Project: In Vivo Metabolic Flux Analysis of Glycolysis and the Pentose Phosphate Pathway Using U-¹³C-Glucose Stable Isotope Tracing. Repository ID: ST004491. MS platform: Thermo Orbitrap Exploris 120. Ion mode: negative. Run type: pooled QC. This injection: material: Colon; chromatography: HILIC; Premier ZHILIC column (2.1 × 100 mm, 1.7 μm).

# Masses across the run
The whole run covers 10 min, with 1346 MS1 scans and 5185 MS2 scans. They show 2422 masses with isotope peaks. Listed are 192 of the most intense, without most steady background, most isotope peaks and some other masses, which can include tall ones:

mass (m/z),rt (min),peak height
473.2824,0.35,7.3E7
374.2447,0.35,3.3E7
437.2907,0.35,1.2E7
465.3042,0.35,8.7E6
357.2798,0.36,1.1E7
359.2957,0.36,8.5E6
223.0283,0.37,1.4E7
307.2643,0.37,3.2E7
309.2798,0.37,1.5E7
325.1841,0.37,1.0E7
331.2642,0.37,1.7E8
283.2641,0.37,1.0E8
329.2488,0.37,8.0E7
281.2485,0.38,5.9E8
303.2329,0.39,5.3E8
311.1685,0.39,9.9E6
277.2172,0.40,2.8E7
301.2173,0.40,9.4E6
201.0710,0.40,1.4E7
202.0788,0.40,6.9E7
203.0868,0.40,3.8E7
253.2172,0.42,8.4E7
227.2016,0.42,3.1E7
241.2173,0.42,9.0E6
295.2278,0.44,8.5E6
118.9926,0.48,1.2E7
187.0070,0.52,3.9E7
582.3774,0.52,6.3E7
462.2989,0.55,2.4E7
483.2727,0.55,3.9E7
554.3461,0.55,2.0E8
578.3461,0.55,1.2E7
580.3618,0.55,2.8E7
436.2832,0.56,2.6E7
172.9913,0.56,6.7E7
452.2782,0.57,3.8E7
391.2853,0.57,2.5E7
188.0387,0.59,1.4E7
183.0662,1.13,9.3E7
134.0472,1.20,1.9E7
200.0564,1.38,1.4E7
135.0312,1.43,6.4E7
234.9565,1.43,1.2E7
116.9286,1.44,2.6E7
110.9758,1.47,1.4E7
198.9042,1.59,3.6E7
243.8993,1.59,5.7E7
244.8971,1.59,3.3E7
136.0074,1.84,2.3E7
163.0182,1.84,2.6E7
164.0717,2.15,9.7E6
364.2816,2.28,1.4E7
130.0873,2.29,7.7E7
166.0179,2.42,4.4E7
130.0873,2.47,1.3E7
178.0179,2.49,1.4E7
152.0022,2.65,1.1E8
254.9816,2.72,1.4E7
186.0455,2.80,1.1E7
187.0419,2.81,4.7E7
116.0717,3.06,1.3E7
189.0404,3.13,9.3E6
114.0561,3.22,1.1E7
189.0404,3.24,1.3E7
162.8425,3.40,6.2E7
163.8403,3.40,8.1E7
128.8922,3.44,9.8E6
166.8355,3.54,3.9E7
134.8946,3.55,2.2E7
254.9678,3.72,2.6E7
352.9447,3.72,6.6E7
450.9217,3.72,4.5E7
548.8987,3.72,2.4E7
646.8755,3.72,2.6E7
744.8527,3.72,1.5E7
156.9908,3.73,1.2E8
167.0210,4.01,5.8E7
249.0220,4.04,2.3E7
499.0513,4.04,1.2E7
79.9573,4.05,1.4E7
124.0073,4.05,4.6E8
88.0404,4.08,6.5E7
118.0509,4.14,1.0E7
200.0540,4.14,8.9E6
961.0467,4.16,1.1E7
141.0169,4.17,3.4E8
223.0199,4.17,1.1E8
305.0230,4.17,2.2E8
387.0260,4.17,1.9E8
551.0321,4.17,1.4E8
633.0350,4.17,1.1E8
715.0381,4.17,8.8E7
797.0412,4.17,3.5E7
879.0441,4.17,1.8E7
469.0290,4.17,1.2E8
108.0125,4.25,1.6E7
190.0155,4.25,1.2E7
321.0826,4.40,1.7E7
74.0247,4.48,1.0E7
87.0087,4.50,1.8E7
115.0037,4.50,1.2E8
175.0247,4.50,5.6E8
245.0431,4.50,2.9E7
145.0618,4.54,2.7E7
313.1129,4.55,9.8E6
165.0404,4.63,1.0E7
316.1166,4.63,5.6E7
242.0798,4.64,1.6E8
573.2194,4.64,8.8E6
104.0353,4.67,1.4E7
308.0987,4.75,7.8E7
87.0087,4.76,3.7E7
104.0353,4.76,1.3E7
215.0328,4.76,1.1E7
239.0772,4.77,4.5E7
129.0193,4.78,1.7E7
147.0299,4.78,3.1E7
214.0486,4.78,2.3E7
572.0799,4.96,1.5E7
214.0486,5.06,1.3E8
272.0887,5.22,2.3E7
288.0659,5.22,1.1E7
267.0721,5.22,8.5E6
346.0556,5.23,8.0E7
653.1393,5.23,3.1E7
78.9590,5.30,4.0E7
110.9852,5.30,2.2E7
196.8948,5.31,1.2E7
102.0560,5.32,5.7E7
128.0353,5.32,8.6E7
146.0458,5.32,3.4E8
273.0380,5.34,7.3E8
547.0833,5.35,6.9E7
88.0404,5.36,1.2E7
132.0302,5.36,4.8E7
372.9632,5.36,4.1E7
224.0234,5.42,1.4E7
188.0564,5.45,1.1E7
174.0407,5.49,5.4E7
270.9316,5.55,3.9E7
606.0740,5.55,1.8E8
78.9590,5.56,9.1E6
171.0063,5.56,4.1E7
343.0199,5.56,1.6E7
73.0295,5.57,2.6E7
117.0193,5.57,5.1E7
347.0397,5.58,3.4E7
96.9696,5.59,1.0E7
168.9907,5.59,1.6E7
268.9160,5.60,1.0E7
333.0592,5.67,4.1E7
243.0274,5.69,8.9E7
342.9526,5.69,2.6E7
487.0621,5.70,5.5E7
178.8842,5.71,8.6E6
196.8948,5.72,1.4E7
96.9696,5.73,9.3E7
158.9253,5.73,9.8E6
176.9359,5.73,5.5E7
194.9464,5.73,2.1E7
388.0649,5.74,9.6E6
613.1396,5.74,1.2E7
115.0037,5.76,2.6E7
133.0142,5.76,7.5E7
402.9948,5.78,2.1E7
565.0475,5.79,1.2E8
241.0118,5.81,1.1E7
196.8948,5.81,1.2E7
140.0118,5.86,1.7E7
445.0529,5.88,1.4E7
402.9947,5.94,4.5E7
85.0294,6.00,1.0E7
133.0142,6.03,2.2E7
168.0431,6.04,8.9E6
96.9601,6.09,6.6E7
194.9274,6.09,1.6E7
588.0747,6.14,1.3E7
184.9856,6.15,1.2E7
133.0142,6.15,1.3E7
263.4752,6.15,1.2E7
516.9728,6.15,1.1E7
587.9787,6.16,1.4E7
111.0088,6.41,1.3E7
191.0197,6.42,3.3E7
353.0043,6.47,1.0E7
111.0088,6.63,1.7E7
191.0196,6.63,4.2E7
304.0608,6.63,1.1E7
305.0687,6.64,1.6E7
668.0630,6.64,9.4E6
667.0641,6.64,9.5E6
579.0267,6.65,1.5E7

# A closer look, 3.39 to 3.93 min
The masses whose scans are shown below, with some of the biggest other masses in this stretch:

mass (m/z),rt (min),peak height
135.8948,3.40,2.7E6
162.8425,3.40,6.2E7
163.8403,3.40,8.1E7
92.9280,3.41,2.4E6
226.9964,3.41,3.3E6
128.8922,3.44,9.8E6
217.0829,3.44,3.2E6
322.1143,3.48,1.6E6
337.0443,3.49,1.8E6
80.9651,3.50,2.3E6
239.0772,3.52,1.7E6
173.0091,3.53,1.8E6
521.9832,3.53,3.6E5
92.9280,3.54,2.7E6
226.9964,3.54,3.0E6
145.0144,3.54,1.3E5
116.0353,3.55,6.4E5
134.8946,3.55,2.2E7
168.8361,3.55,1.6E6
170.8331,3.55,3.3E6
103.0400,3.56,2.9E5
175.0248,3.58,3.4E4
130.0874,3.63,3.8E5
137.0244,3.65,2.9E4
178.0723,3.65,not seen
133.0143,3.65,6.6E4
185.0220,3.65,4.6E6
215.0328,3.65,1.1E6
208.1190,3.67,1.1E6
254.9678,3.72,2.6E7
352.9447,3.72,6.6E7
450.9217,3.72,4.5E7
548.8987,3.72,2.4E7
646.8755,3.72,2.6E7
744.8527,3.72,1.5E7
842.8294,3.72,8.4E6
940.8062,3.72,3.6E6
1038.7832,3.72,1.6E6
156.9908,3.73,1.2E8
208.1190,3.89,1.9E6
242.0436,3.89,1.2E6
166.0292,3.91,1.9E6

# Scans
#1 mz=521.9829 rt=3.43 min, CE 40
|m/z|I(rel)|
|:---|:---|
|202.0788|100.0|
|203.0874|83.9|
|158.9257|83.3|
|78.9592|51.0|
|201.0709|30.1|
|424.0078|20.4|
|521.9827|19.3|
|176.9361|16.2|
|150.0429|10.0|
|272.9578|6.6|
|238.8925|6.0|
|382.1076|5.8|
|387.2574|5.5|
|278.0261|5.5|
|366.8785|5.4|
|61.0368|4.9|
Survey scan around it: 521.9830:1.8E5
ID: The ion is C10H15N5O14P3-.

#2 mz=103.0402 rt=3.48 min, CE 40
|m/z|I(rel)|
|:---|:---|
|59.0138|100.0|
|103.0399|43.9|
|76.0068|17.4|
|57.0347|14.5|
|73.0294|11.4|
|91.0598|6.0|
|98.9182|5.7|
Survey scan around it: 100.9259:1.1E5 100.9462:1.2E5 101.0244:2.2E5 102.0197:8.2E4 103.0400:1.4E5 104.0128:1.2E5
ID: The ion is C4H7O3-.
Assigned peaks:
- m/z 103.0399 C4H7O3- precursor
- m/z 73.0294 C3H5O2-
- m/z 59.0138 C2H3O2-
- m/z 57.0347 C3H5O-

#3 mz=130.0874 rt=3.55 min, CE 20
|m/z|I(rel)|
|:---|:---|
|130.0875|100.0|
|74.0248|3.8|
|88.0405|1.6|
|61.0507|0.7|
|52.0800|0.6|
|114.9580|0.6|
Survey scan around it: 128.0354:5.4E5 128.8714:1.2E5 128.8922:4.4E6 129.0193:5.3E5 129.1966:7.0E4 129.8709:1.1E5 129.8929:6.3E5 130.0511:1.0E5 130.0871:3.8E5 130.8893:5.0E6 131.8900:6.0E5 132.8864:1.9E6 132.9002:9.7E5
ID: Likely formula C6H13NO2 ([M-H]-, ion C6H12NO2-). The spectrum may be mixed.
Possible structures for C6H13NO2 [M-H]- (probability):
- 16% 2-(tert-butylamino)acetic acid, CC(C)(C)NCC(=O)O
- 3% butan-2-yl(methyl)carbamic acid, CCC(C)N(C)C(=O)O
- 3% 2-(butan-2-ylamino)acetic acid, CCC(C)NCC(=O)O
- 78% other
Assigned peaks:
- m/z 130.0875 C6H12NO2- precursor
- m/z 88.0405 C3H6NO2-
- m/z 74.0248 C2H4NO2-

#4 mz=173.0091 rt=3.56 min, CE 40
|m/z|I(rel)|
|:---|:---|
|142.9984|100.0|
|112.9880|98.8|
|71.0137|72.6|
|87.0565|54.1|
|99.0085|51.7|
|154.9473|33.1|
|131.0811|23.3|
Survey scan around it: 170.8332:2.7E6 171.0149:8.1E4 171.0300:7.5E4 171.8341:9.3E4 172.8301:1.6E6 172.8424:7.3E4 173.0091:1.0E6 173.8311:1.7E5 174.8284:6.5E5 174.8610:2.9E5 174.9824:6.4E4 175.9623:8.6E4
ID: The ion is C6H5O6-.
Assigned peaks:
- m/z 142.9984 C5H3O5-
- m/z 112.9880 C4HO4-
- m/z 99.0085 C4H3O3-
- m/z 71.0137 C3H3O2-

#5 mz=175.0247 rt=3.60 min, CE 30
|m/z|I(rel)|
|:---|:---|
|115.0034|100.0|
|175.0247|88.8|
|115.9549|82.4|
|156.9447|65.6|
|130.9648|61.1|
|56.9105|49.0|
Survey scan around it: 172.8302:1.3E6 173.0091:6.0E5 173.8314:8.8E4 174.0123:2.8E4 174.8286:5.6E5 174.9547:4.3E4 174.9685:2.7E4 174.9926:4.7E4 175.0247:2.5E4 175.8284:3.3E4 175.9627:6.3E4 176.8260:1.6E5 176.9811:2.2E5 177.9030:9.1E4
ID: The ion is C6H7O6-. The spectrum may be mixed.

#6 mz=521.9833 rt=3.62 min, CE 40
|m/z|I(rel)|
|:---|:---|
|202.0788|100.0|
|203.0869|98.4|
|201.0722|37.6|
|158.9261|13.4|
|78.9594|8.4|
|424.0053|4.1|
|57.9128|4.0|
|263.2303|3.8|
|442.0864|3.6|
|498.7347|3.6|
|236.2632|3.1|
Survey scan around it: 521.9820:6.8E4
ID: The ion is C10H15N5O14P3-.

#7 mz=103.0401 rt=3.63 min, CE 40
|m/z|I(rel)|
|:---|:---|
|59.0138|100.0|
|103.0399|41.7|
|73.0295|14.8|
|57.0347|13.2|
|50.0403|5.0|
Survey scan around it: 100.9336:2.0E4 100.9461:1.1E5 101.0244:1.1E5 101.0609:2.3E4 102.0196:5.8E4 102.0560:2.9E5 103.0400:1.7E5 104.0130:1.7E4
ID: The ion is C4H7O3-.
Assigned peaks:
- m/z 103.0399 C4H7O3- precursor
- m/z 73.0295 C3H5O2-
- m/z 59.0138 C2H3O2-
- m/z 57.0347 C3H5O-

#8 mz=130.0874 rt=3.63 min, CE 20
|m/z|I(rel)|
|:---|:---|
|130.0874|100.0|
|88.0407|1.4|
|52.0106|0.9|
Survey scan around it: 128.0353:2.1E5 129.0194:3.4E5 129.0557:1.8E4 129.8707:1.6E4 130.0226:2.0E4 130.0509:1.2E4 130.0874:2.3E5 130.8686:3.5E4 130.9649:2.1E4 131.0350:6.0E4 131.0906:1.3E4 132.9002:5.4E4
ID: The ion is C6H12NO2-. This scan alone may not settle the call.
Assigned peaks:
- m/z 130.0874 C6H12NO2- precursor
- m/z 88.0407 C3H6NO2-

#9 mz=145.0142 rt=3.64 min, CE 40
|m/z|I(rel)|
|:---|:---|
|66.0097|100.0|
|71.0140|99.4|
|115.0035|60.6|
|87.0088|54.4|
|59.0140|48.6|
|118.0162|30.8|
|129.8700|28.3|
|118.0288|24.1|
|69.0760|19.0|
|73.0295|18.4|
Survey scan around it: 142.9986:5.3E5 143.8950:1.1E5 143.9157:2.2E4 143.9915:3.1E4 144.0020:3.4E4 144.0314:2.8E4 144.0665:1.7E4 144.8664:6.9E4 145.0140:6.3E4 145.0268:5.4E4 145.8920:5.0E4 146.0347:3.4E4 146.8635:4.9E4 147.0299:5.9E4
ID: The ion is C5H5O5-. The spectrum may be mixed.
Assigned peaks:
- m/z 115.0035 C4H3O4-
- m/z 87.0088 C3H3O3-
- m/z 73.0295 C3H5O2-
- m/z 71.0140 C3H3O2-
- m/z 59.0140 C2H3O2-

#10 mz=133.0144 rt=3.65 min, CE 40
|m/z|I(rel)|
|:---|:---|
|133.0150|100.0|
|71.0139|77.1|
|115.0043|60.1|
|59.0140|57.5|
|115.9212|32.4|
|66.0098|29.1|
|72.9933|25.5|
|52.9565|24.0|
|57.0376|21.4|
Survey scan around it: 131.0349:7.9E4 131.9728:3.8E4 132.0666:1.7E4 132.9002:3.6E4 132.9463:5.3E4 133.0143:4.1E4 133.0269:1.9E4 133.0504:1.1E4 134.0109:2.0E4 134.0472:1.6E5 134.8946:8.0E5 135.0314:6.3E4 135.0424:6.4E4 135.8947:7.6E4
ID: The ion is C4H5O5-.
Assigned peaks:
- m/z 133.0150 C4H5O5- precursor
- m/z 115.0043 C4H3O4-
- m/z 72.9933 C2HO3-
- m/z 71.0139 C3H3O2-
- m/z 59.0140 C2H3O2-

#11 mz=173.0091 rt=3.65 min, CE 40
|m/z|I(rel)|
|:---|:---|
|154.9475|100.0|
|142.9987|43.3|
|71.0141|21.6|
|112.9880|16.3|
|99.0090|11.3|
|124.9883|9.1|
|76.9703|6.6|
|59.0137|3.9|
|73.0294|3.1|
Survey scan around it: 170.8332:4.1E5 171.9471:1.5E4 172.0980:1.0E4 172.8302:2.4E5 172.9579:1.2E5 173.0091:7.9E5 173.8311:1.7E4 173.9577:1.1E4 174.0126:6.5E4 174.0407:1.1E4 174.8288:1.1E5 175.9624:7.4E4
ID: The ion is C6H5O6-.

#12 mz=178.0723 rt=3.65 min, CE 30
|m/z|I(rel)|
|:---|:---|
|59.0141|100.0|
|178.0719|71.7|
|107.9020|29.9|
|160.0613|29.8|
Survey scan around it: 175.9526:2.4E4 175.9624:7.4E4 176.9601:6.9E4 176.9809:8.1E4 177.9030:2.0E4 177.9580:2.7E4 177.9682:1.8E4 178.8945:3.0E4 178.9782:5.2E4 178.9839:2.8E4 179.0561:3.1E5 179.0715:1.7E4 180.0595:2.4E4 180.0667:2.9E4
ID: Likely formula C6H13NO5 ([M-H]-, ion C6H12NO5-).
Assigned peaks:
- m/z 178.0719 C6H12NO5- precursor
- m/z 160.0613 C6H10NO4-
- m/z 59.0141 C2H3O2-

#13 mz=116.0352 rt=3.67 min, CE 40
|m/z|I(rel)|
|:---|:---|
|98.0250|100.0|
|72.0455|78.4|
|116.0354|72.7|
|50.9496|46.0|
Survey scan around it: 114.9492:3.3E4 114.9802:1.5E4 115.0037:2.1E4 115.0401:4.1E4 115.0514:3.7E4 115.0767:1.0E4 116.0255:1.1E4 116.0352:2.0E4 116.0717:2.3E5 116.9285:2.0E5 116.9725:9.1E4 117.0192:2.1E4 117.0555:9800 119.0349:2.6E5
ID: [M-H]- of C4H7NO3; best candidate, uncertain: Succinamic acid, NC(=O)CCC(=O)O. The spectrum may be mixed.
Possible structures for C4H7NO3 [M-H]- (probability):
- 53% Succinamic acid, NC(=O)CCC(=O)O
- 11% 2-Amino-3-oxobutanoic acid, CC(=O)C(N)C(=O)O
- 36% other
Assigned peaks:
- m/z 116.0354 C4H6NO3- precursor
- m/z 98.0250 C4H4NO2-
- m/z 72.0455 C3H6NO-

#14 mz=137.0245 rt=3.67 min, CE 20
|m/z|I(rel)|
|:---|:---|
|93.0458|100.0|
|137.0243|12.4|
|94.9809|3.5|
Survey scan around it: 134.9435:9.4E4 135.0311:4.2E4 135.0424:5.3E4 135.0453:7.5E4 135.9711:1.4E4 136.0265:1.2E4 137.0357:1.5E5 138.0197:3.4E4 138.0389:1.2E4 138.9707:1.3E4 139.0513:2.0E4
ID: Best ion formula, uncertain: C7H5O3-. Some main peaks are unassigned, so the spectrum may be mixed. The spectrum may be mixed.

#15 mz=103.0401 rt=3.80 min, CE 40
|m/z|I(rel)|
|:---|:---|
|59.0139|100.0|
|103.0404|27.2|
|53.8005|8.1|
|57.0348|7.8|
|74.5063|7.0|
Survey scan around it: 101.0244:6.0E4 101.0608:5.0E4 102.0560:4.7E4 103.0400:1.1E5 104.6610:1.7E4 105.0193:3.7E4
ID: The ion is C4H7O3-.
Assigned peaks:
- m/z 103.0404 C4H7O3- precursor
- m/z 59.0139 C2H3O2-
- m/z 57.0348 C3H5O-

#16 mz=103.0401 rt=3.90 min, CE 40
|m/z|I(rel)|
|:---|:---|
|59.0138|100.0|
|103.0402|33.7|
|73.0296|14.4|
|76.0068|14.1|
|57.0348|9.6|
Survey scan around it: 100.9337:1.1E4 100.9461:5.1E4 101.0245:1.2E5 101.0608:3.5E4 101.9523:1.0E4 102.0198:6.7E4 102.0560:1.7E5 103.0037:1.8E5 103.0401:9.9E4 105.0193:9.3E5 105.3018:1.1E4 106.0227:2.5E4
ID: The ion is C4H7O3-.
Assigned peaks:
- m/z 103.0402 C4H7O3- precursor
- m/z 73.0296 C3H5O2-
- m/z 59.0138 C2H3O2-
- m/z 57.0348 C3H5O-

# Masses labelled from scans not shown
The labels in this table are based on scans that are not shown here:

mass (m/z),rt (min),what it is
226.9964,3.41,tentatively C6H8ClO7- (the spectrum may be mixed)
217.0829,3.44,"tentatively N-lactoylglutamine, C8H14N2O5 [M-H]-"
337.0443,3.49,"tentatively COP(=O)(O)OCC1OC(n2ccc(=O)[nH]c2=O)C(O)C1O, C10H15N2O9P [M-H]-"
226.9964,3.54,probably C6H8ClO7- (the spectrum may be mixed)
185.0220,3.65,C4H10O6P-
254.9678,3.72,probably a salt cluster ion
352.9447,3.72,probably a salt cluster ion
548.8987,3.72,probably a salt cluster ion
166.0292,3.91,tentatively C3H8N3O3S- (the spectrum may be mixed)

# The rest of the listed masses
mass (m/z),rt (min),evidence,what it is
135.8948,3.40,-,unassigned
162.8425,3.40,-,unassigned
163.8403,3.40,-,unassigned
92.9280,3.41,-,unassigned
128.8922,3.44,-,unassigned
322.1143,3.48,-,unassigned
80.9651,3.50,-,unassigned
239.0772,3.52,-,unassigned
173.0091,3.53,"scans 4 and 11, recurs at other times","C6H5O6- (perhaps background, or a peak's tail)"
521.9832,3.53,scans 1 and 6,probably C10H15N5O14P3-
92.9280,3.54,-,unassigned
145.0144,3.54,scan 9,C5H5O5- (the spectrum may be mixed)
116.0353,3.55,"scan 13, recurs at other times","tentatively Succinamic acid, C4H7NO3 [M-H]- (the spectrum may be mixed) (perhaps background, or a peak's tail)"
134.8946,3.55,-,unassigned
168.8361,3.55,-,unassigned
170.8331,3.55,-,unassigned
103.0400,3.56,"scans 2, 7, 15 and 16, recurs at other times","C4H7O3- (perhaps background, or a peak's tail)"
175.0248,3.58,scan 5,probably C6H7O6- (the spectrum may be mixed)
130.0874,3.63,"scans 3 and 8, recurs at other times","probably C6H13NO2 [M-H]- (the spectrum may be mixed) (perhaps background, or a peak's tail)"
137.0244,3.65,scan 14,tentatively C7H5O3- (the spectrum may be mixed)
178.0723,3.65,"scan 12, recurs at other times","probably C6H13NO5 [M-H]- (not in the survey scan, so doubtful) (perhaps background, or a peak's tail)"
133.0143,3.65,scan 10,C4H5O5-
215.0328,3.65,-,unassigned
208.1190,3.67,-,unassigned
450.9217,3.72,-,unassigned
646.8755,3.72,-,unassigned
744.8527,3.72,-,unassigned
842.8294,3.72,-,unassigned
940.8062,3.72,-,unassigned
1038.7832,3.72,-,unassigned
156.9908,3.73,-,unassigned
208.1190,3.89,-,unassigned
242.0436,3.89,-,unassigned